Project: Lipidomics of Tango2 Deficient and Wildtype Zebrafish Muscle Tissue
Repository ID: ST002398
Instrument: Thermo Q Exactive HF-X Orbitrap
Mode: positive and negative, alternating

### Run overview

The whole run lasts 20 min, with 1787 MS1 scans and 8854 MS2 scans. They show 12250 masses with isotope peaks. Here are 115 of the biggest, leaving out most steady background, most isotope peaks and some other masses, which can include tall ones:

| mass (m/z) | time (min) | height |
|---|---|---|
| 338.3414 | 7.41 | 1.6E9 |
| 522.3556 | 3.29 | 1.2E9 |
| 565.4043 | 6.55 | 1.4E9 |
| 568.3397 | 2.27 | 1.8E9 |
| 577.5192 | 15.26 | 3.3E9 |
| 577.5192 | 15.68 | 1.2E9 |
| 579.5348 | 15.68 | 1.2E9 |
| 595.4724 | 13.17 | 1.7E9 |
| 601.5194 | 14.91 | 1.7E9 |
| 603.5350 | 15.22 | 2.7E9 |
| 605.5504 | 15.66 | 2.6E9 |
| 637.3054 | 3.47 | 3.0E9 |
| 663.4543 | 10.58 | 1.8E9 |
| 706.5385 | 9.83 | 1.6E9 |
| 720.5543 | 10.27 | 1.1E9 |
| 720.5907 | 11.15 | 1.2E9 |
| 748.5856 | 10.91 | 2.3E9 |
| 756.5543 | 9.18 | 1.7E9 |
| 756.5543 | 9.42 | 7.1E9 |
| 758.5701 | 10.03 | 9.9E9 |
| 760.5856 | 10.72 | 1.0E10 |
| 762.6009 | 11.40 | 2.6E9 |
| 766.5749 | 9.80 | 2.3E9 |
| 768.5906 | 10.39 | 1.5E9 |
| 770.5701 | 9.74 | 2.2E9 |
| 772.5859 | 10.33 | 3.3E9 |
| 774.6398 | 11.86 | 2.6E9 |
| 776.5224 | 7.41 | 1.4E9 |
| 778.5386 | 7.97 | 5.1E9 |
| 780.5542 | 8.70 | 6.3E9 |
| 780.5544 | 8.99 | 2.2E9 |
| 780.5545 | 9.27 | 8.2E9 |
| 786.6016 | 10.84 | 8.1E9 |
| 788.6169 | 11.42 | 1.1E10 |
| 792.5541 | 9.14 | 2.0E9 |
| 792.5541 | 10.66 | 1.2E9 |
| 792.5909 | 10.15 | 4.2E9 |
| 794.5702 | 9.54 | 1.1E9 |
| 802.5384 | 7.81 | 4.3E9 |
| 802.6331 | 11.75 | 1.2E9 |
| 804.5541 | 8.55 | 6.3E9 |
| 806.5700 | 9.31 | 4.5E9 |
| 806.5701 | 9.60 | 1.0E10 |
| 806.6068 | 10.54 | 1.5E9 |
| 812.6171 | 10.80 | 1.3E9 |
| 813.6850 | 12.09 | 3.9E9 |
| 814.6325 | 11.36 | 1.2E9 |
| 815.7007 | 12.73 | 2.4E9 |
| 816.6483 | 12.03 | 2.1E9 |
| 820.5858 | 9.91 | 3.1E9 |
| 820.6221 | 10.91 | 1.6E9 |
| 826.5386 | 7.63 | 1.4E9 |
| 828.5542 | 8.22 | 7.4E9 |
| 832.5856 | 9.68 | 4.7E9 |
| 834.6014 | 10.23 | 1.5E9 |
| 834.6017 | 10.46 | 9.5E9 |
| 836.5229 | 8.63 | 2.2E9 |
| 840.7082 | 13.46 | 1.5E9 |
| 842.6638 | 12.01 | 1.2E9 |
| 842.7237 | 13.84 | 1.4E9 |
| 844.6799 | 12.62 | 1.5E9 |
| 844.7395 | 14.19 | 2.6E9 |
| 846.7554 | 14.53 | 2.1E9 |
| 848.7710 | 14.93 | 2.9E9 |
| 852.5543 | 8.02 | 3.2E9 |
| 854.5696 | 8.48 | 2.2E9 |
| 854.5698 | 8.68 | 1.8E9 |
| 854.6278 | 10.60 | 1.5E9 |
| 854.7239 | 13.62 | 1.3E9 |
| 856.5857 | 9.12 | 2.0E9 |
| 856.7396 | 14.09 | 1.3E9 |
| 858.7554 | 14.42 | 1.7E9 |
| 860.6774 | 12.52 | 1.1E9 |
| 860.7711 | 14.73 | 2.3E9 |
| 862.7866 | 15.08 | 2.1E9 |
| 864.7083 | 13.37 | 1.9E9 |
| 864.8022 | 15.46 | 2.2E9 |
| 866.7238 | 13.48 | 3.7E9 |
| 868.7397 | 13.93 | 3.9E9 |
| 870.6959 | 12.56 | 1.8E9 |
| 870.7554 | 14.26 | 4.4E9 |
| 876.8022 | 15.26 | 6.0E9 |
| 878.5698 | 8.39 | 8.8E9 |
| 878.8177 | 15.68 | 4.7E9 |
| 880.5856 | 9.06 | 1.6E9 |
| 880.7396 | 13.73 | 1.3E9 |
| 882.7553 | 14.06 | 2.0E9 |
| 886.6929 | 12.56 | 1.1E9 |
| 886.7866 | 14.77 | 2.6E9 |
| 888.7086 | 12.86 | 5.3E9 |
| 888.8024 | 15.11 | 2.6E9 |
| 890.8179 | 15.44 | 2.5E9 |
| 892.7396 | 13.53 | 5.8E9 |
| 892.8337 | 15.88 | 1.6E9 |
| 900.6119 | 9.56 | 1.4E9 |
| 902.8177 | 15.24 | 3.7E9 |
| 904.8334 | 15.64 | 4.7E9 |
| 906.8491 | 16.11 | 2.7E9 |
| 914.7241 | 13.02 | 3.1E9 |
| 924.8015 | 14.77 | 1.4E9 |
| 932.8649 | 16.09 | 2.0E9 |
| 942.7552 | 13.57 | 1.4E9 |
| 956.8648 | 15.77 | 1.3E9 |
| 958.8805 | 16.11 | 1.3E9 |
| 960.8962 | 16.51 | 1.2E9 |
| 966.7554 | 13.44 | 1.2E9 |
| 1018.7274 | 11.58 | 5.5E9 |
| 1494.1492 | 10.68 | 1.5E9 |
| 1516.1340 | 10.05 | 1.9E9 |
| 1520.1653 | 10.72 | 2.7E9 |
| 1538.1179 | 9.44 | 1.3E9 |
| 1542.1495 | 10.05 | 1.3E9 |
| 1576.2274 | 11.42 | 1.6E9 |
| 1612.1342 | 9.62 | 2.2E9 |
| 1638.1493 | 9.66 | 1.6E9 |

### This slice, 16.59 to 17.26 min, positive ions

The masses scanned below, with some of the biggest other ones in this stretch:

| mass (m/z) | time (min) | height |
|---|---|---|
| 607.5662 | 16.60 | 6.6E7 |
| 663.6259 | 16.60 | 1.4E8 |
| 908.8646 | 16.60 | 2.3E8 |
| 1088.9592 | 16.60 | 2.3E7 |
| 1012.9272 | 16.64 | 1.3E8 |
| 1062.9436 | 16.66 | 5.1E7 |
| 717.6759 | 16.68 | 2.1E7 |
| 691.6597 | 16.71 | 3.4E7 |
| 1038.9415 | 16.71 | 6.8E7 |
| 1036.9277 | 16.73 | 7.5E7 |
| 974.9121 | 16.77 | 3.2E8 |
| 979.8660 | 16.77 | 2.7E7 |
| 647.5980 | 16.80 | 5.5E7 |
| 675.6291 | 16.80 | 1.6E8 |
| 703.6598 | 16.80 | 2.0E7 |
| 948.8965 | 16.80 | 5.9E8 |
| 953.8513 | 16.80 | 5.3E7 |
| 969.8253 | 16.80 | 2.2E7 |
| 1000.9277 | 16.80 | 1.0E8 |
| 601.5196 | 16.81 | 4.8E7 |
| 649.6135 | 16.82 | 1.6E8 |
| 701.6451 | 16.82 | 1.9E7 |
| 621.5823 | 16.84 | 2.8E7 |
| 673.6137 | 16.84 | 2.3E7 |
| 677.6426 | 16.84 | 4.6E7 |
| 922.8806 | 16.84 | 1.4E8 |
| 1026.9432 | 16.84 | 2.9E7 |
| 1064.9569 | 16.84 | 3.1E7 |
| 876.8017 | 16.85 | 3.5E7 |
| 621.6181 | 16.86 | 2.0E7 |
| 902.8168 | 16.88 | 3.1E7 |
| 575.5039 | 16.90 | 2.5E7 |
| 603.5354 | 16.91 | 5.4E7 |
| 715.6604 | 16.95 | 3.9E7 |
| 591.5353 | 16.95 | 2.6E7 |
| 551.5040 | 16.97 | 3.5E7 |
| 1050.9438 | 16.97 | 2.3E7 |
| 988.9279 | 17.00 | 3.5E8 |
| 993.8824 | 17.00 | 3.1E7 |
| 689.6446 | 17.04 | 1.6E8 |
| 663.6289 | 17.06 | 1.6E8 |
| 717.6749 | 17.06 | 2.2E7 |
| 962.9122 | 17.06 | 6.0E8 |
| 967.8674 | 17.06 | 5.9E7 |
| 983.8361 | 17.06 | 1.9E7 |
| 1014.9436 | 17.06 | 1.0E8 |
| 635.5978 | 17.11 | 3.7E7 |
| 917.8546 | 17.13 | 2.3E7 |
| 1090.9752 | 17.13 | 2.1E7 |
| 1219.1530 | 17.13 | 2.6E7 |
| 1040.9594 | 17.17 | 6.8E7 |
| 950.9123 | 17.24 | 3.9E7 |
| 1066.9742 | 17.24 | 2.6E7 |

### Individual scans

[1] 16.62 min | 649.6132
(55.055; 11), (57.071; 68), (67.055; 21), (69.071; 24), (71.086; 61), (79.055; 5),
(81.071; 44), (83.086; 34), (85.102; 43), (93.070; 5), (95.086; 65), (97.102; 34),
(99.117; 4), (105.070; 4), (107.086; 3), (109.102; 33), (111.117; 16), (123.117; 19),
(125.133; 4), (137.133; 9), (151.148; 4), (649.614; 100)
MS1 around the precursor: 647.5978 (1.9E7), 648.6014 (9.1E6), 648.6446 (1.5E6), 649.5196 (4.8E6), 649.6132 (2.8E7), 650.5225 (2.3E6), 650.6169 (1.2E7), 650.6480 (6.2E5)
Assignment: Ion formula probably C42H81O4+. (p = 0.68).
Peak formulas, by exact mass: 649.614 C42H81O4+ precursor; 151.148 C11H19+; 137.133 C10H17+; 125.133 C9H17+; 123.117 C9H15+; 111.117 C8H15+; 109.102 C8H13+; 107.086 C8H11+; 105.070 C8H9+; 99.117 C7H15+; 97.102 C7H13+; 95.086 C7H11+; 93.070 C7H9+; 85.102 C6H13+; 83.086 C6H11+; 81.071 C6H9+; 79.055 C6H7+; 71.086 C5H11+; 69.071 C5H9+; 67.055 C5H7+; 57.071 C4H9+; 55.055 C4H7+

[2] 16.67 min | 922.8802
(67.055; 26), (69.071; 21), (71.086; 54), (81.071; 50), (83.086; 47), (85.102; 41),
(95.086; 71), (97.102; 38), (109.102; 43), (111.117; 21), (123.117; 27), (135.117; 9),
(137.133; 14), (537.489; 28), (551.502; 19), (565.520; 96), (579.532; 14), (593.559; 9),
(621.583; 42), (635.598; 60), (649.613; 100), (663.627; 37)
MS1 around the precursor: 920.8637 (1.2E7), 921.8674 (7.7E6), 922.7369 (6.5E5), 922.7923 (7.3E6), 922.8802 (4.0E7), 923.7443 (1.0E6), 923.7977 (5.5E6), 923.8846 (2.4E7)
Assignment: [M+NH4]+ of TG 55:0, C58H112O6 (rule-based lipid annotation). Sum composition; the individual chains are not resolved.
Peak formulas, by exact mass: 649.613 C42H81O4+; 635.598 C41H79O4+; 621.583 C40H77O4+; 565.520 C36H69O4+; 537.489 C34H65O4+; 137.133 C10H17+; 135.117 C10H15+; 123.117 C9H15+; 111.117 C8H15+; 109.102 C8H13+; 97.102 C7H13+; 95.086 C7H11+; 85.102 C6H13+; 83.086 C6H11+; 81.071 C6H9+; 71.086 C5H11+; 69.071 C5H9+; 67.055 C5H7+

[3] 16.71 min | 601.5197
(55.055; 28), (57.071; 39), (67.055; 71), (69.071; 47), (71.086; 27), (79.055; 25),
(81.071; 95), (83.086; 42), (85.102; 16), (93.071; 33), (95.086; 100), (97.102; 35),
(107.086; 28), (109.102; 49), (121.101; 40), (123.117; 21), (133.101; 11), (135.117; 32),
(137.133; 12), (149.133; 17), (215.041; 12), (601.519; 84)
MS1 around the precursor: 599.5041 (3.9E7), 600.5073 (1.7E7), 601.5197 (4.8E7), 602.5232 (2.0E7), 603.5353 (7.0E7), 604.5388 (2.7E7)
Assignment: Composition C39H69O4+; not identified further. (p = 0.99). Class: Glycerolipids.
Peak formulas, by exact mass: 601.519 C39H69O4+ precursor; 149.133 C11H17+; 137.133 C10H17+; 135.117 C10H15+; 133.101 C10H13+; 123.117 C9H15+; 121.101 C9H13+; 109.102 C8H13+; 107.086 C8H11+; 97.102 C7H13+; 95.086 C7H11+; 93.071 C7H9+; 85.102 C6H13+; 83.086 C6H11+; 81.071 C6H9+; 79.055 C6H7+; 71.086 C5H11+; 69.071 C5H9+; 67.055 C5H7+; 57.071 C4H9+; 55.055 C4H7+

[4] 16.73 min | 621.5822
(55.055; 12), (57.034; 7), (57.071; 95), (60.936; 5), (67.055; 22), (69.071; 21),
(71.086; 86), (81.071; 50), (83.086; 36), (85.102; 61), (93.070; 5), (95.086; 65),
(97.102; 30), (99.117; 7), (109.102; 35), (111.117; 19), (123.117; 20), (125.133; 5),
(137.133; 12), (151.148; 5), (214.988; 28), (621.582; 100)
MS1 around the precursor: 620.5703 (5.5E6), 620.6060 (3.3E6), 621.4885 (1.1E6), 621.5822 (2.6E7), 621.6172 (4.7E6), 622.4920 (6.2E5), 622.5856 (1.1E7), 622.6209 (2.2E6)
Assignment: Comes out with scan 2, whose fragments include this mass, so it may be a piece formed before the scan. From this scan alone: Composition C40H77O4+; not identified further. (p = 1.00). Class: Glycerolipids.
Peak formulas, by exact mass: 621.582 C40H77O4+ precursor; 151.148 C11H19+; 137.133 C10H17+; 125.133 C9H17+; 123.117 C9H15+; 111.117 C8H15+; 109.102 C8H13+; 99.117 C7H15+; 97.102 C7H13+; 95.086 C7H11+; 93.070 C7H9+; 85.102 C6H13+; 83.086 C6H11+; 81.071 C6H9+; 71.086 C5H11+; 69.071 C5H9+; 67.055 C5H7+; 57.071 C4H9+; 57.034 C3H5O+; 55.055 C4H7+

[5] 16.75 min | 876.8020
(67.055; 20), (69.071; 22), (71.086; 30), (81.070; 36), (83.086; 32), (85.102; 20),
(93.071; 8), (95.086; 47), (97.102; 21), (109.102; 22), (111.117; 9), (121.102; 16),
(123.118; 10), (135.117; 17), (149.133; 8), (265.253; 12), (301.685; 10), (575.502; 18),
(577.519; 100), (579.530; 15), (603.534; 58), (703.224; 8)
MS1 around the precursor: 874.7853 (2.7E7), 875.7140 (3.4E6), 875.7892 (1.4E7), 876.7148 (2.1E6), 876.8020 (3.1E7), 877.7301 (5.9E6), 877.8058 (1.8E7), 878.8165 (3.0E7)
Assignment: triacylglycerol; TG 52:2; C55H102O6; [M+NH4]+.
Peak formulas, by exact mass: 265.253 C18H33O+; 149.133 C11H17+; 135.117 C10H15+; 123.118 C9H15+; 121.102 C9H13+; 111.117 C8H15+; 109.102 C8H13+; 97.102 C7H13+; 95.086 C7H11+; 93.071 C7H9+; 85.102 C6H13+; 83.086 C6H11+; 81.070 C6H9+; 71.086 C5H11+; 69.071 C5H9+; 67.055 C5H7+

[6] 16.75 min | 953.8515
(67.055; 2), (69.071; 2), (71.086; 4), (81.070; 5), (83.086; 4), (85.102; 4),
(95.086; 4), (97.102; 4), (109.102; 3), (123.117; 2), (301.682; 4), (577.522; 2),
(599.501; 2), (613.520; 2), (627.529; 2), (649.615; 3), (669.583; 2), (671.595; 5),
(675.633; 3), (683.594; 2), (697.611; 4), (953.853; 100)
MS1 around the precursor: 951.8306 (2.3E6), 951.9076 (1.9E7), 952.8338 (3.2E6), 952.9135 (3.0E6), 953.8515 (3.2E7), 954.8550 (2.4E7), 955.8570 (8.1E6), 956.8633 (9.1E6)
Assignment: Ion formula probably C60H114NaO6+.
Peak formulas, by exact mass: 953.853 C60H114NaO6+ precursor; 675.633 C44H83O4+; 669.583 C42H78NaO4+; 613.520 C38H70NaO4+; 599.501 C37H68NaO4+; 577.522 C37H69O4+; 123.117 C9H15+; 109.102 C8H13+; 97.102 C7H13+; 95.086 C7H11+; 85.102 C6H13+; 83.086 C6H11+; 81.070 C6H9+; 71.086 C5H11+; 69.071 C5H9+; 67.055 C5H7+

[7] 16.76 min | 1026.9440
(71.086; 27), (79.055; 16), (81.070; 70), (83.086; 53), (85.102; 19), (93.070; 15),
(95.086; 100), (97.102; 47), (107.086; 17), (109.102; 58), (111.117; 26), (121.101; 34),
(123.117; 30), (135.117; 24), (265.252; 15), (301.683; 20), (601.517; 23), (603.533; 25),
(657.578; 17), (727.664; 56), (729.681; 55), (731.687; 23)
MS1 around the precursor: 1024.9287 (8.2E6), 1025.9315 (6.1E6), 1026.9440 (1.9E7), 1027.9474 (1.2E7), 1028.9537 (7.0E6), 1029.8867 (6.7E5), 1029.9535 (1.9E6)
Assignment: Ion C66H124NO6+, likely [M+NH4]+ of C66H120O6; structure open. (p = 0.93).
Peak formulas, by exact mass: 729.681 C48H89O4+; 727.664 C48H87O4+; 135.117 C10H15+; 123.117 C9H15+; 121.101 C9H13+; 111.117 C8H15+; 109.102 C8H13+; 107.086 C8H11+; 97.102 C7H13+; 95.086 C7H11+; 93.070 C7H9+; 85.102 C6H13+; 83.086 C6H11+; 81.070 C6H9+; 79.055 C6H7+; 71.086 C5H11+

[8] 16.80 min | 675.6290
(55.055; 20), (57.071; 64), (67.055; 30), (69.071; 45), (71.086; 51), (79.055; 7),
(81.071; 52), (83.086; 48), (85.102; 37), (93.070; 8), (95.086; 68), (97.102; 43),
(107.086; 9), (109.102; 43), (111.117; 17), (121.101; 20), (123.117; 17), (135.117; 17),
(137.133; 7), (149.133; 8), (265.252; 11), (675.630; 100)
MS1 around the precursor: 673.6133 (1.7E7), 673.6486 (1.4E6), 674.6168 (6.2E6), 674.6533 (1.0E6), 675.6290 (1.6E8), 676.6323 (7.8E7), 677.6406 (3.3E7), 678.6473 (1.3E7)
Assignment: Composition C44H83O4+; not identified further. (p = 0.92). Class: Glycerolipids.
Peak formulas, by exact mass: 675.630 C44H83O4+ precursor; 149.133 C11H17+; 137.133 C10H17+; 135.117 C10H15+; 123.117 C9H15+; 121.101 C9H13+; 111.117 C8H15+; 109.102 C8H13+; 107.086 C8H11+; 97.102 C7H13+; 95.086 C7H11+; 93.070 C7H9+; 85.102 C6H13+; 83.086 C6H11+; 81.071 C6H9+; 79.055 C6H7+; 71.086 C5H11+; 69.071 C5H9+; 67.055 C5H7+; 57.071 C4H9+; 55.055 C4H7+

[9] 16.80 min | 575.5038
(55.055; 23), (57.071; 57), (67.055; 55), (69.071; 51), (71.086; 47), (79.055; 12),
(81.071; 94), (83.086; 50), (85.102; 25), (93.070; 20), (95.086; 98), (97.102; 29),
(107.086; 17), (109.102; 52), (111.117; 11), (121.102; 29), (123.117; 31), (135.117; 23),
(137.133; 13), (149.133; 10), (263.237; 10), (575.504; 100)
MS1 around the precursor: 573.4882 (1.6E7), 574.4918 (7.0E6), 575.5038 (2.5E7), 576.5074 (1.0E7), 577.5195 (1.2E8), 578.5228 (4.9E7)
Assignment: Composition C37H67O4+; not identified further. (p = 1.00). Class: Glycerolipids.
Peak formulas, by exact mass: 575.504 C37H67O4+ precursor; 263.237 C18H31O+; 149.133 C11H17+; 137.133 C10H17+; 135.117 C10H15+; 123.117 C9H15+; 121.102 C9H13+; 111.117 C8H15+; 109.102 C8H13+; 107.086 C8H11+; 97.102 C7H13+; 95.086 C7H11+; 93.070 C7H9+; 85.102 C6H13+; 83.086 C6H11+; 81.071 C6H9+; 79.055 C6H7+; 71.086 C5H11+; 69.071 C5H9+; 67.055 C5H7+; 57.071 C4H9+; 55.055 C4H7+

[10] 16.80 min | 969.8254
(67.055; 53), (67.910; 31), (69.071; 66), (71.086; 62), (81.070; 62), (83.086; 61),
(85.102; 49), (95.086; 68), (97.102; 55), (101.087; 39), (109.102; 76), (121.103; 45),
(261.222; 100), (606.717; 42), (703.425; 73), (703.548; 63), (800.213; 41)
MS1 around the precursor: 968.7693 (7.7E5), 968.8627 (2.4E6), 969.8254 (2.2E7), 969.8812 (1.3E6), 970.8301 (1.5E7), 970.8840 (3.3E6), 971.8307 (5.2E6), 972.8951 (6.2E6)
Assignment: Elutes with scan 6, and together they fit one molecule, C60H114O6, as [M+Na]+ there and [M+K]+ here. The ion is then C60H114KO6+.
Peak formulas, by exact mass: 261.222 C18H29O+; 121.103 C9H13+; 109.102 C8H13+; 97.102 C7H13+; 95.086 C7H11+; 85.102 C6H13+; 83.086 C6H11+; 81.070 C6H9+; 71.086 C5H11+; 69.071 C5H9+; 67.055 C5H7+

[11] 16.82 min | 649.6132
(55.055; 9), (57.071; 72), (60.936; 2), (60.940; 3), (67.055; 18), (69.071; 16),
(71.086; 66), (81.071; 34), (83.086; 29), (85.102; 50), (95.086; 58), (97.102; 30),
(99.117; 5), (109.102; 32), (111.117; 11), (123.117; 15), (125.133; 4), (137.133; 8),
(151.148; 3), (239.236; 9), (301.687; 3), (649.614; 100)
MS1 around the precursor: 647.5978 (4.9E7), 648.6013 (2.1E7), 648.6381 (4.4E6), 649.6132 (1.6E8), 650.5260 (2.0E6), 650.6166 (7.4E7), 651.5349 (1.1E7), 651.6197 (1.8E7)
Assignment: Comes out with scan 2, whose fragments include this mass, so it may be a piece formed before the scan. Going by this scan only: Ion formula probably C42H81O4+. (p = 0.68).
Peak formulas, by exact mass: 649.614 C42H81O4+ precursor; 151.148 C11H19+; 137.133 C10H17+; 125.133 C9H17+; 123.117 C9H15+; 111.117 C8H15+; 109.102 C8H13+; 99.117 C7H15+; 97.102 C7H13+; 95.086 C7H11+; 85.102 C6H13+; 83.086 C6H11+; 81.071 C6H9+; 71.086 C5H11+; 69.071 C5H9+; 67.055 C5H7+; 57.071 C4H9+; 55.055 C4H7+

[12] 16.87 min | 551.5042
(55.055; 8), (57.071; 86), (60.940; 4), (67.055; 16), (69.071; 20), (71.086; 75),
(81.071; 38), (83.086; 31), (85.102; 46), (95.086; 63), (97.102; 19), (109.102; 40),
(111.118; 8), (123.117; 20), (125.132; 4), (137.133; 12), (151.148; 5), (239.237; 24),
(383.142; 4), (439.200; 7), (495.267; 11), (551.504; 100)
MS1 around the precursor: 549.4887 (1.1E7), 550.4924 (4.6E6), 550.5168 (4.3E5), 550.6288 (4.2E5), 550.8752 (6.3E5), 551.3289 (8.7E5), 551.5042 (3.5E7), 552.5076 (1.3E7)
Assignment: Composition C35H67O4+; not identified further. (p = 1.00). Class: Glycerolipids.
Peak formulas, by exact mass: 551.504 C35H67O4+ precursor; 239.237 C16H31O+; 151.148 C11H19+; 137.133 C10H17+; 125.132 C9H17+; 123.117 C9H15+; 111.118 C8H15+; 109.102 C8H13+; 97.102 C7H13+; 95.086 C7H11+; 85.102 C6H13+; 83.086 C6H11+; 81.071 C6H9+; 71.086 C5H11+; 69.071 C5H9+; 67.055 C5H7+; 57.071 C4H9+; 55.055 C4H7+

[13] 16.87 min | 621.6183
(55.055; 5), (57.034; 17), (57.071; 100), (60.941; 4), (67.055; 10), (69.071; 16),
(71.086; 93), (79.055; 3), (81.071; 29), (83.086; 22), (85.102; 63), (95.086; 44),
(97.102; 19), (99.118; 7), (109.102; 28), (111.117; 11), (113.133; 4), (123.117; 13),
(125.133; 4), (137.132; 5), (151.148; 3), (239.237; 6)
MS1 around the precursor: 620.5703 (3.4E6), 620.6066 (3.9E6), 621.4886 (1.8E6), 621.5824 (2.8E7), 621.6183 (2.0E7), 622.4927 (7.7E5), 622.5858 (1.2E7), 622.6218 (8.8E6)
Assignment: Ranked ion formulas (unconfirmed): C41H81O3+, score 0.93. The first would be C41H80O3 as [M+H]+. Under C41H81O3+: fragment formulas: 137.132 C10H17+, 123.117 C9H15+, 111.117 C8H15+, 109.102 C8H13+, 99.118 C7H15+, 97.102 C7H13+, 95.086 C7H11+, 85.102 C6H13+, 83.086 C6H11+, 81.071 C6H9+, 71.086 C5H11+, 69.071 C5H9+, 67.055 C5H7+, 57.071 C4H9+, 57.034 C3H5O+, 55.055 C4H7+. The spectrum may be mixed.

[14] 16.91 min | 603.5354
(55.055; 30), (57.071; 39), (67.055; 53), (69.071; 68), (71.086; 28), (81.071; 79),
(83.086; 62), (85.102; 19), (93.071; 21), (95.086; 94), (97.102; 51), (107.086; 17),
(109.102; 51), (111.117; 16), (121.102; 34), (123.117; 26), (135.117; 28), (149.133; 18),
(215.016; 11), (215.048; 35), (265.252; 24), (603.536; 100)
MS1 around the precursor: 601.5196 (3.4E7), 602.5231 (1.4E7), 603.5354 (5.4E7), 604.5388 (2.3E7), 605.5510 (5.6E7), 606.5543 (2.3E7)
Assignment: Ion C39H71O4+, likely [M+H-H2O]+ of C39H72O5; structure open. (p = 0.94). Class: Glycerolipids.
Peak formulas, by exact mass: 603.536 C39H71O4+ precursor; 149.133 C11H17+; 135.117 C10H15+; 123.117 C9H15+; 121.102 C9H13+; 111.117 C8H15+; 109.102 C8H13+; 107.086 C8H11+; 97.102 C7H13+; 95.086 C7H11+; 93.071 C7H9+; 85.102 C6H13+; 83.086 C6H11+; 81.071 C6H9+; 71.086 C5H11+; 69.071 C5H9+; 67.055 C5H7+; 57.071 C4H9+; 55.055 C4H7+

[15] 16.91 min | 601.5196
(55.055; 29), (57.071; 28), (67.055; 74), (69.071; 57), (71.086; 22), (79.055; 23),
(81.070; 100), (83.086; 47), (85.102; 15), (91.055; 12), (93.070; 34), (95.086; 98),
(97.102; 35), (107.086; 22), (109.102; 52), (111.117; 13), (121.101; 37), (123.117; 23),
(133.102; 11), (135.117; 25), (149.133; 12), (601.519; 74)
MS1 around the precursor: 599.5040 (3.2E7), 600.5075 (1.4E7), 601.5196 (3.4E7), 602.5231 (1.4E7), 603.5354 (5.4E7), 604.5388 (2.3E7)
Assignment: Composition C39H69O4+; not identified further. (p = 0.99). Class: Glycerolipids.
Peak formulas, by exact mass: 601.519 C39H69O4+ precursor; 149.133 C11H17+; 135.117 C10H15+; 133.102 C10H13+; 123.117 C9H15+; 121.101 C9H13+; 111.117 C8H15+; 109.102 C8H13+; 107.086 C8H11+; 97.102 C7H13+; 95.086 C7H11+; 93.070 C7H9+; 91.055 C7H7+; 85.102 C6H13+; 83.086 C6H11+; 81.070 C6H9+; 79.055 C6H7+; 71.086 C5H11+; 69.071 C5H9+; 67.055 C5H7+; 57.071 C4H9+; 55.055 C4H7+

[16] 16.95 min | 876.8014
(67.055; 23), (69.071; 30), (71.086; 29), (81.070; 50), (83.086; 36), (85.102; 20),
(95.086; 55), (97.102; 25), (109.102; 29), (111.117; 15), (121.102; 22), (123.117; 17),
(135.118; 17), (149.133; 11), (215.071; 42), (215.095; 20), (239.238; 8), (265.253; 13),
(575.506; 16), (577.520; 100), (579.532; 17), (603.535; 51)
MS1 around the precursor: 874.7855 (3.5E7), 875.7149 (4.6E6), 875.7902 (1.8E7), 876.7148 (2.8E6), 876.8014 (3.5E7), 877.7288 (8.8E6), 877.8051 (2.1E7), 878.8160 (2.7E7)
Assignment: Lipid: TG 52:2 (C55H102O6, [M+NH4]+). Only the total of carbons and double bonds is known.
Peak formulas, by exact mass: 577.520 C37H69O4+; 575.506 C37H67O4+; 239.238 C16H31O+; 215.095 C13H13NO2+•; 215.071 C13H11O3+; 149.133 C11H17+; 135.118 C10H15+; 123.117 C9H15+; 121.102 C9H13+; 111.117 C8H15+; 109.102 C8H13+; 97.102 C7H13+; 95.086 C7H11+; 85.102 C6H13+; 83.086 C6H11+; 81.070 C6H9+; 71.086 C5H11+; 69.071 C5H9+; 67.055 C5H7+

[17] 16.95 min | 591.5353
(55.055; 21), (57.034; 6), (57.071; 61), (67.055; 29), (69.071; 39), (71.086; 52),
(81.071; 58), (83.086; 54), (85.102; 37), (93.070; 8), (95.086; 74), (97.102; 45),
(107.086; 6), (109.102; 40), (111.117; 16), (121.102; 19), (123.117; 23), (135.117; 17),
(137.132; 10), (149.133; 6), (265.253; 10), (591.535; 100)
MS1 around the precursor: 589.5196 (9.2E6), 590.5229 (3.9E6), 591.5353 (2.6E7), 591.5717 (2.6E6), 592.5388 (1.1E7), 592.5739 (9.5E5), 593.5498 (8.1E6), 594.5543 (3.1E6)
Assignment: Composition C38H71O4+; not identified further. (p = 1.00). Class: Glycerolipids.
Peak formulas, by exact mass: 591.535 C38H71O4+ precursor; 265.253 C18H33O+; 149.133 C11H17+; 137.132 C10H17+; 135.117 C10H15+; 123.117 C9H15+; 121.102 C9H13+; 111.117 C8H15+; 109.102 C8H13+; 107.086 C8H11+; 97.102 C7H13+; 95.086 C7H11+; 93.070 C7H9+; 85.102 C6H13+; 83.086 C6H11+; 81.071 C6H9+; 71.086 C5H11+; 69.071 C5H9+; 67.055 C5H7+; 57.071 C4H9+; 57.034 C3H5O+; 55.055 C4H7+

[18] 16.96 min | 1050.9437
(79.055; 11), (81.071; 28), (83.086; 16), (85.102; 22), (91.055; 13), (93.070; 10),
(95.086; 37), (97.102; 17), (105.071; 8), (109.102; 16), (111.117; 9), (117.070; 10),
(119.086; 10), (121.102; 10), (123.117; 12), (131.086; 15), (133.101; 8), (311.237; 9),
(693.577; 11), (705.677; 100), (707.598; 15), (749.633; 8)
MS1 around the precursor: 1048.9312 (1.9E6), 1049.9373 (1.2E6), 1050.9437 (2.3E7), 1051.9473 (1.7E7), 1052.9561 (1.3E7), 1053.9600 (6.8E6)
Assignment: Ion C68H124NO6+, likely [M+NH4]+ of C68H120O6; structure open. (p = 0.97).
Peak formulas, by exact mass: 707.598 C47H79O4+; 705.677 C46H89O4+; 133.101 C10H13+; 131.086 C10H11+; 123.117 C9H15+; 121.102 C9H13+; 119.086 C9H11+; 117.070 C9H9+; 111.117 C8H15+; 109.102 C8H13+; 105.071 C8H9+; 97.102 C7H13+; 95.086 C7H11+; 93.070 C7H9+; 91.055 C7H7+; 85.102 C6H13+; 83.086 C6H11+; 81.071 C6H9+; 79.055 C6H7+

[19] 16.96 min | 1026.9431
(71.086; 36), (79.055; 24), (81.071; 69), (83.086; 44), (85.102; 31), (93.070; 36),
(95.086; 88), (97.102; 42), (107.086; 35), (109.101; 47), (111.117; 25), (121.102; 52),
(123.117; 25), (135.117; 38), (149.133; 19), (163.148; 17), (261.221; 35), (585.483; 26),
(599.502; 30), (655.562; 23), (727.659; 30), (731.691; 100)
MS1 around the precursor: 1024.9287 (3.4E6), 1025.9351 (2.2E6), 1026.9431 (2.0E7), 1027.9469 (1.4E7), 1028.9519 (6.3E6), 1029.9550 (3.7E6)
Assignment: Composition C66H124NO6+; not identified further. (p = 0.96). Class: Glycerolipids.
Peak formulas, by exact mass: 261.221 C18H29O+; 163.148 C12H19+; 149.133 C11H17+; 135.117 C10H15+; 123.117 C9H15+; 121.102 C9H13+; 111.117 C8H15+; 109.101 C8H13+; 107.086 C8H11+; 97.102 C7H13+; 95.086 C7H11+; 93.070 C7H9+; 85.102 C6H13+; 83.086 C6H11+; 81.071 C6H9+; 79.055 C6H7+; 71.086 C5H11+

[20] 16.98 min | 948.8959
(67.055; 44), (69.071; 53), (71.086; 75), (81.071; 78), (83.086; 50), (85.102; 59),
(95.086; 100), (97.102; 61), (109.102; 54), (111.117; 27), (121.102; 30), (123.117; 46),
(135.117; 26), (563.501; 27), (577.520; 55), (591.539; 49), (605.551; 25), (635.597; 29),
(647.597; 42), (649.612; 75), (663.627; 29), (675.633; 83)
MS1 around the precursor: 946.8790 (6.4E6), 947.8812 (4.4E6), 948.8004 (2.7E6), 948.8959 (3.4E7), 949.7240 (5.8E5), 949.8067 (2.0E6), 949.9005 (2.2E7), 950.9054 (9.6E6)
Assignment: This mass peaks at the same time as that of scan 6, and the two masses fit one molecule, C60H114O6, as [M+Na]+ there and [M+NH4]+ here. So this ion is probably C60H118NO6+.
Peak formulas, by exact mass: 675.633 C44H83O4+; 605.551 C39H73O4+; 591.539 C38H71O4+; 577.520 C37H69O4+; 135.117 C10H15+; 123.117 C9H15+; 121.102 C9H13+; 111.117 C8H15+; 109.102 C8H13+; 97.102 C7H13+; 95.086 C7H11+; 85.102 C6H13+; 83.086 C6H11+; 81.071 C6H9+; 71.086 C5H11+; 69.071 C5H9+; 67.055 C5H7+

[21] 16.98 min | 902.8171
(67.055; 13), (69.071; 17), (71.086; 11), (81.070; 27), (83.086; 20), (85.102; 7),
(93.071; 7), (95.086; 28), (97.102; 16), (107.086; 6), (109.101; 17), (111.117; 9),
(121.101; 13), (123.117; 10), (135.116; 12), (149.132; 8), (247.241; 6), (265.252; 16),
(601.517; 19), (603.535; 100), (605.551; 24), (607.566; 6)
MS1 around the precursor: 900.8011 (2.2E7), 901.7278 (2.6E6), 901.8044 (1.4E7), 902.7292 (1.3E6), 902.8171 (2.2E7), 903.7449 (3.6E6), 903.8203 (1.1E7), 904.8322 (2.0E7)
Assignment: [M+NH4]+ of TG 54:3, C57H104O6 (rule-based lipid annotation). Sum composition; the individual chains are not resolved.
Peak formulas, by exact mass: 605.551 C39H73O4+; 603.535 C39H71O4+; 149.132 C11H17+; 135.116 C10H15+; 123.117 C9H15+; 121.101 C9H13+; 111.117 C8H15+; 109.101 C8H13+; 107.086 C8H11+; 97.102 C7H13+; 95.086 C7H11+; 93.071 C7H9+; 85.102 C6H13+; 83.086 C6H11+; 81.070 C6H9+; 71.086 C5H11+; 69.071 C5H9+; 67.055 C5H7+

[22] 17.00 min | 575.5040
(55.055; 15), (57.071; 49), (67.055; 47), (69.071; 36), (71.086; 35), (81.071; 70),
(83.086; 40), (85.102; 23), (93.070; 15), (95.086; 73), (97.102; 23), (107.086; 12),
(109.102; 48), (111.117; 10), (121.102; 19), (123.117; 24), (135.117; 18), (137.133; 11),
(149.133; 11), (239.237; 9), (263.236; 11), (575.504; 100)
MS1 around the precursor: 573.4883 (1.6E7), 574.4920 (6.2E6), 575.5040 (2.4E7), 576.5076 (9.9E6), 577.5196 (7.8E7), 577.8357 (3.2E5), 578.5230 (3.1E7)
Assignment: Composition C37H67O4+; not identified further. (p = 1.00).
Peak formulas, by exact mass: 575.504 C37H67O4+ precursor; 149.133 C11H17+; 137.133 C10H17+; 135.117 C10H15+; 123.117 C9H15+; 121.102 C9H13+; 111.117 C8H15+; 109.102 C8H13+; 107.086 C8H11+; 97.102 C7H13+; 95.086 C7H11+; 93.070 C7H9+; 85.102 C6H13+; 83.086 C6H11+; 81.071 C6H9+; 71.086 C5H11+; 69.071 C5H9+; 67.055 C5H7+; 57.071 C4H9+; 55.055 C4H7+

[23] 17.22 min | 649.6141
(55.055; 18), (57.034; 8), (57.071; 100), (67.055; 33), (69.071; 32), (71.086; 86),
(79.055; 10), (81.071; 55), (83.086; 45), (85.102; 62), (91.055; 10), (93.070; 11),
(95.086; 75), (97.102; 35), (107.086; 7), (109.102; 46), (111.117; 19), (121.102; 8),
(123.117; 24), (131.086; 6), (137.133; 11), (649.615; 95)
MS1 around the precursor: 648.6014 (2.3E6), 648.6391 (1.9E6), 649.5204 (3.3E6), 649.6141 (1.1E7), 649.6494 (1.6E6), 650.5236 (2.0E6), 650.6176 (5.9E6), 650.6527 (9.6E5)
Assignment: This mass peaks at the same time as that of scan 2, which has this ion among its fragments, so it may be a piece broken off in the ion source. From this scan alone: Ion formula probably C42H81O4+. (p = 0.68).
Peak formulas, by exact mass: 649.615 C42H81O4+ precursor; 137.133 C10H17+; 131.086 C10H11+; 123.117 C9H15+; 121.102 C9H13+; 111.117 C8H15+; 109.102 C8H13+; 107.086 C8H11+; 97.102 C7H13+; 95.086 C7H11+; 93.070 C7H9+; 91.055 C7H7+; 85.102 C6H13+; 83.086 C6H11+; 81.071 C6H9+; 79.055 C6H7+; 71.086 C5H11+; 69.071 C5H9+; 67.055 C5H7+; 57.071 C4H9+; 57.034 C3H5O+; 55.055 C4H7+

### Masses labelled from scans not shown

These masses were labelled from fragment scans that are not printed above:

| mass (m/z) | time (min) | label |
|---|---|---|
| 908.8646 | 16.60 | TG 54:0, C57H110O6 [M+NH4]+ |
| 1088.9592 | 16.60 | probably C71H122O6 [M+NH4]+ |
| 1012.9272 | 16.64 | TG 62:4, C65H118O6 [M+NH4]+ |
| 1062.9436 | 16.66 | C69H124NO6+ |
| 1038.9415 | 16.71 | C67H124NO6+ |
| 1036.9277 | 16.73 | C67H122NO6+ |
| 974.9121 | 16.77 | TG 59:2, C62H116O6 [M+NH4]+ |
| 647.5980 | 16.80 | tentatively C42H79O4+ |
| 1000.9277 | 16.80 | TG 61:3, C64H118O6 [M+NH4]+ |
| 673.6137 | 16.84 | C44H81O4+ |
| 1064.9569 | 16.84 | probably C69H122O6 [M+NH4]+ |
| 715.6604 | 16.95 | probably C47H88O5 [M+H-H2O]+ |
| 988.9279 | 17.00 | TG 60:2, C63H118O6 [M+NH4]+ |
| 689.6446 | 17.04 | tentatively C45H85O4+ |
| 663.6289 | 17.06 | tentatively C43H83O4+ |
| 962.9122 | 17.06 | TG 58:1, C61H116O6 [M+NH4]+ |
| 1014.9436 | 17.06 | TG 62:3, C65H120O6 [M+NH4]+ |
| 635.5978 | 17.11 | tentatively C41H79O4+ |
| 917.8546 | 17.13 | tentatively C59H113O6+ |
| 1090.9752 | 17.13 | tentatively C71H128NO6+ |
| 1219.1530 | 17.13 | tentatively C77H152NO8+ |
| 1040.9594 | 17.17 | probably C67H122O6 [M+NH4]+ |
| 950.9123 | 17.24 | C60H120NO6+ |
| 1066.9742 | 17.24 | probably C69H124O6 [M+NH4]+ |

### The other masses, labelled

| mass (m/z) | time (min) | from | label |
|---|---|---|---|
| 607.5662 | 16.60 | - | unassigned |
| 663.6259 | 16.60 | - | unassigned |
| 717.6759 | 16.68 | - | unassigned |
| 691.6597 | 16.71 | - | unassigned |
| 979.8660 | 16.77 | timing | probably [M+Na]+ of the molecule that gives 974.9121 (TG 59:2) |
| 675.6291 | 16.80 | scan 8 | C44H83O4+ |
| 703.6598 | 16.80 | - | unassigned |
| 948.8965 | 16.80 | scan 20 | C60H118NO6+, which with 953.8513 and 969.8253 fits [M+NH4]+ of C60H114O6 |
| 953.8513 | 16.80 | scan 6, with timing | probably [M+Na]+ of the molecule that gives 948.8965 (C60H114O6) |
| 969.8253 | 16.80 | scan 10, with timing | probably [M+K]+ of the molecule that gives 948.8965 (C60H114O6) |
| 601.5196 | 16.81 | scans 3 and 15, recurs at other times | C39H69O4+ (perhaps background, or a peak's tail) |
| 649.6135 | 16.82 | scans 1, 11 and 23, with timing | C42H81O4+, probably an in-source fragment of the molecule that gives 922.8806 (TG 55:0) |
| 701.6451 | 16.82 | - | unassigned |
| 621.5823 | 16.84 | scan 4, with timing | C40H77O4+, probably an in-source fragment of the molecule that gives 922.8806 (TG 55:0) |
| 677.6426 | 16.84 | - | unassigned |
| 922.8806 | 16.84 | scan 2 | TG 55:0, C58H112O6 [M+NH4]+ |
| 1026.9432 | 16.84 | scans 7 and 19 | probably C66H120O6 [M+NH4]+ |
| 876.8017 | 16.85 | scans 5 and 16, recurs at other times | TG 52:2, C55H102O6 [M+NH4]+ (perhaps background, or a peak's tail) |
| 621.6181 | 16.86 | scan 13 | unassigned |
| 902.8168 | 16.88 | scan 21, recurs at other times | TG 54:3, C57H104O6 [M+NH4]+ (perhaps background, or a peak's tail) |
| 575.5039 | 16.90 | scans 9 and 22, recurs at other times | C37H67O4+ (perhaps background, or a peak's tail) |
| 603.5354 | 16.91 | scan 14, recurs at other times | probably C39H72O5 [M+H-H2O]+ (perhaps background, or a peak's tail) |
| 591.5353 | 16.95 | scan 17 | C38H71O4+ |
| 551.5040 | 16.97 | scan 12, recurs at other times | C35H67O4+ (perhaps background, or a peak's tail) |
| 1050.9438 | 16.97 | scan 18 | probably C68H120O6 [M+NH4]+ |
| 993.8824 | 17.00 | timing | probably [M+Na]+ of the molecule that gives 988.9279 (TG 60:2) |
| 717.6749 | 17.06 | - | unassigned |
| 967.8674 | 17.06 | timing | probably [M+Na]+ of the molecule that gives 962.9122 (TG 58:1) |
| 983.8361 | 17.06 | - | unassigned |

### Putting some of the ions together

- At 16.77 min, 2 masses probably come from one molecule, TG 59:2 (C62H116O6): 974.9121 [M+NH4]+ and 979.8660 [M+Na]+.
- At 16.80 min, 3 masses probably come from one molecule, C60H114O6: 948.8965 [M+NH4]+, 953.8513 [M+Na]+ and 969.8253 [M+K]+.
- At 16.84 min, 3 masses probably come from one molecule, TG 55:0 (C58H112O6): 922.8806 [M+NH4]+, 621.5823 fragment and 649.6135 fragment.
- At 17.00 min, 2 masses probably come from one molecule, TG 60:2 (C63H118O6): 988.9279 [M+NH4]+ and 993.8824 [M+Na]+.
- At 17.06 min, 2 masses probably come from one molecule, TG 58:1 (C61H116O6): 962.9122 [M+NH4]+ and 967.8674 [M+Na]+.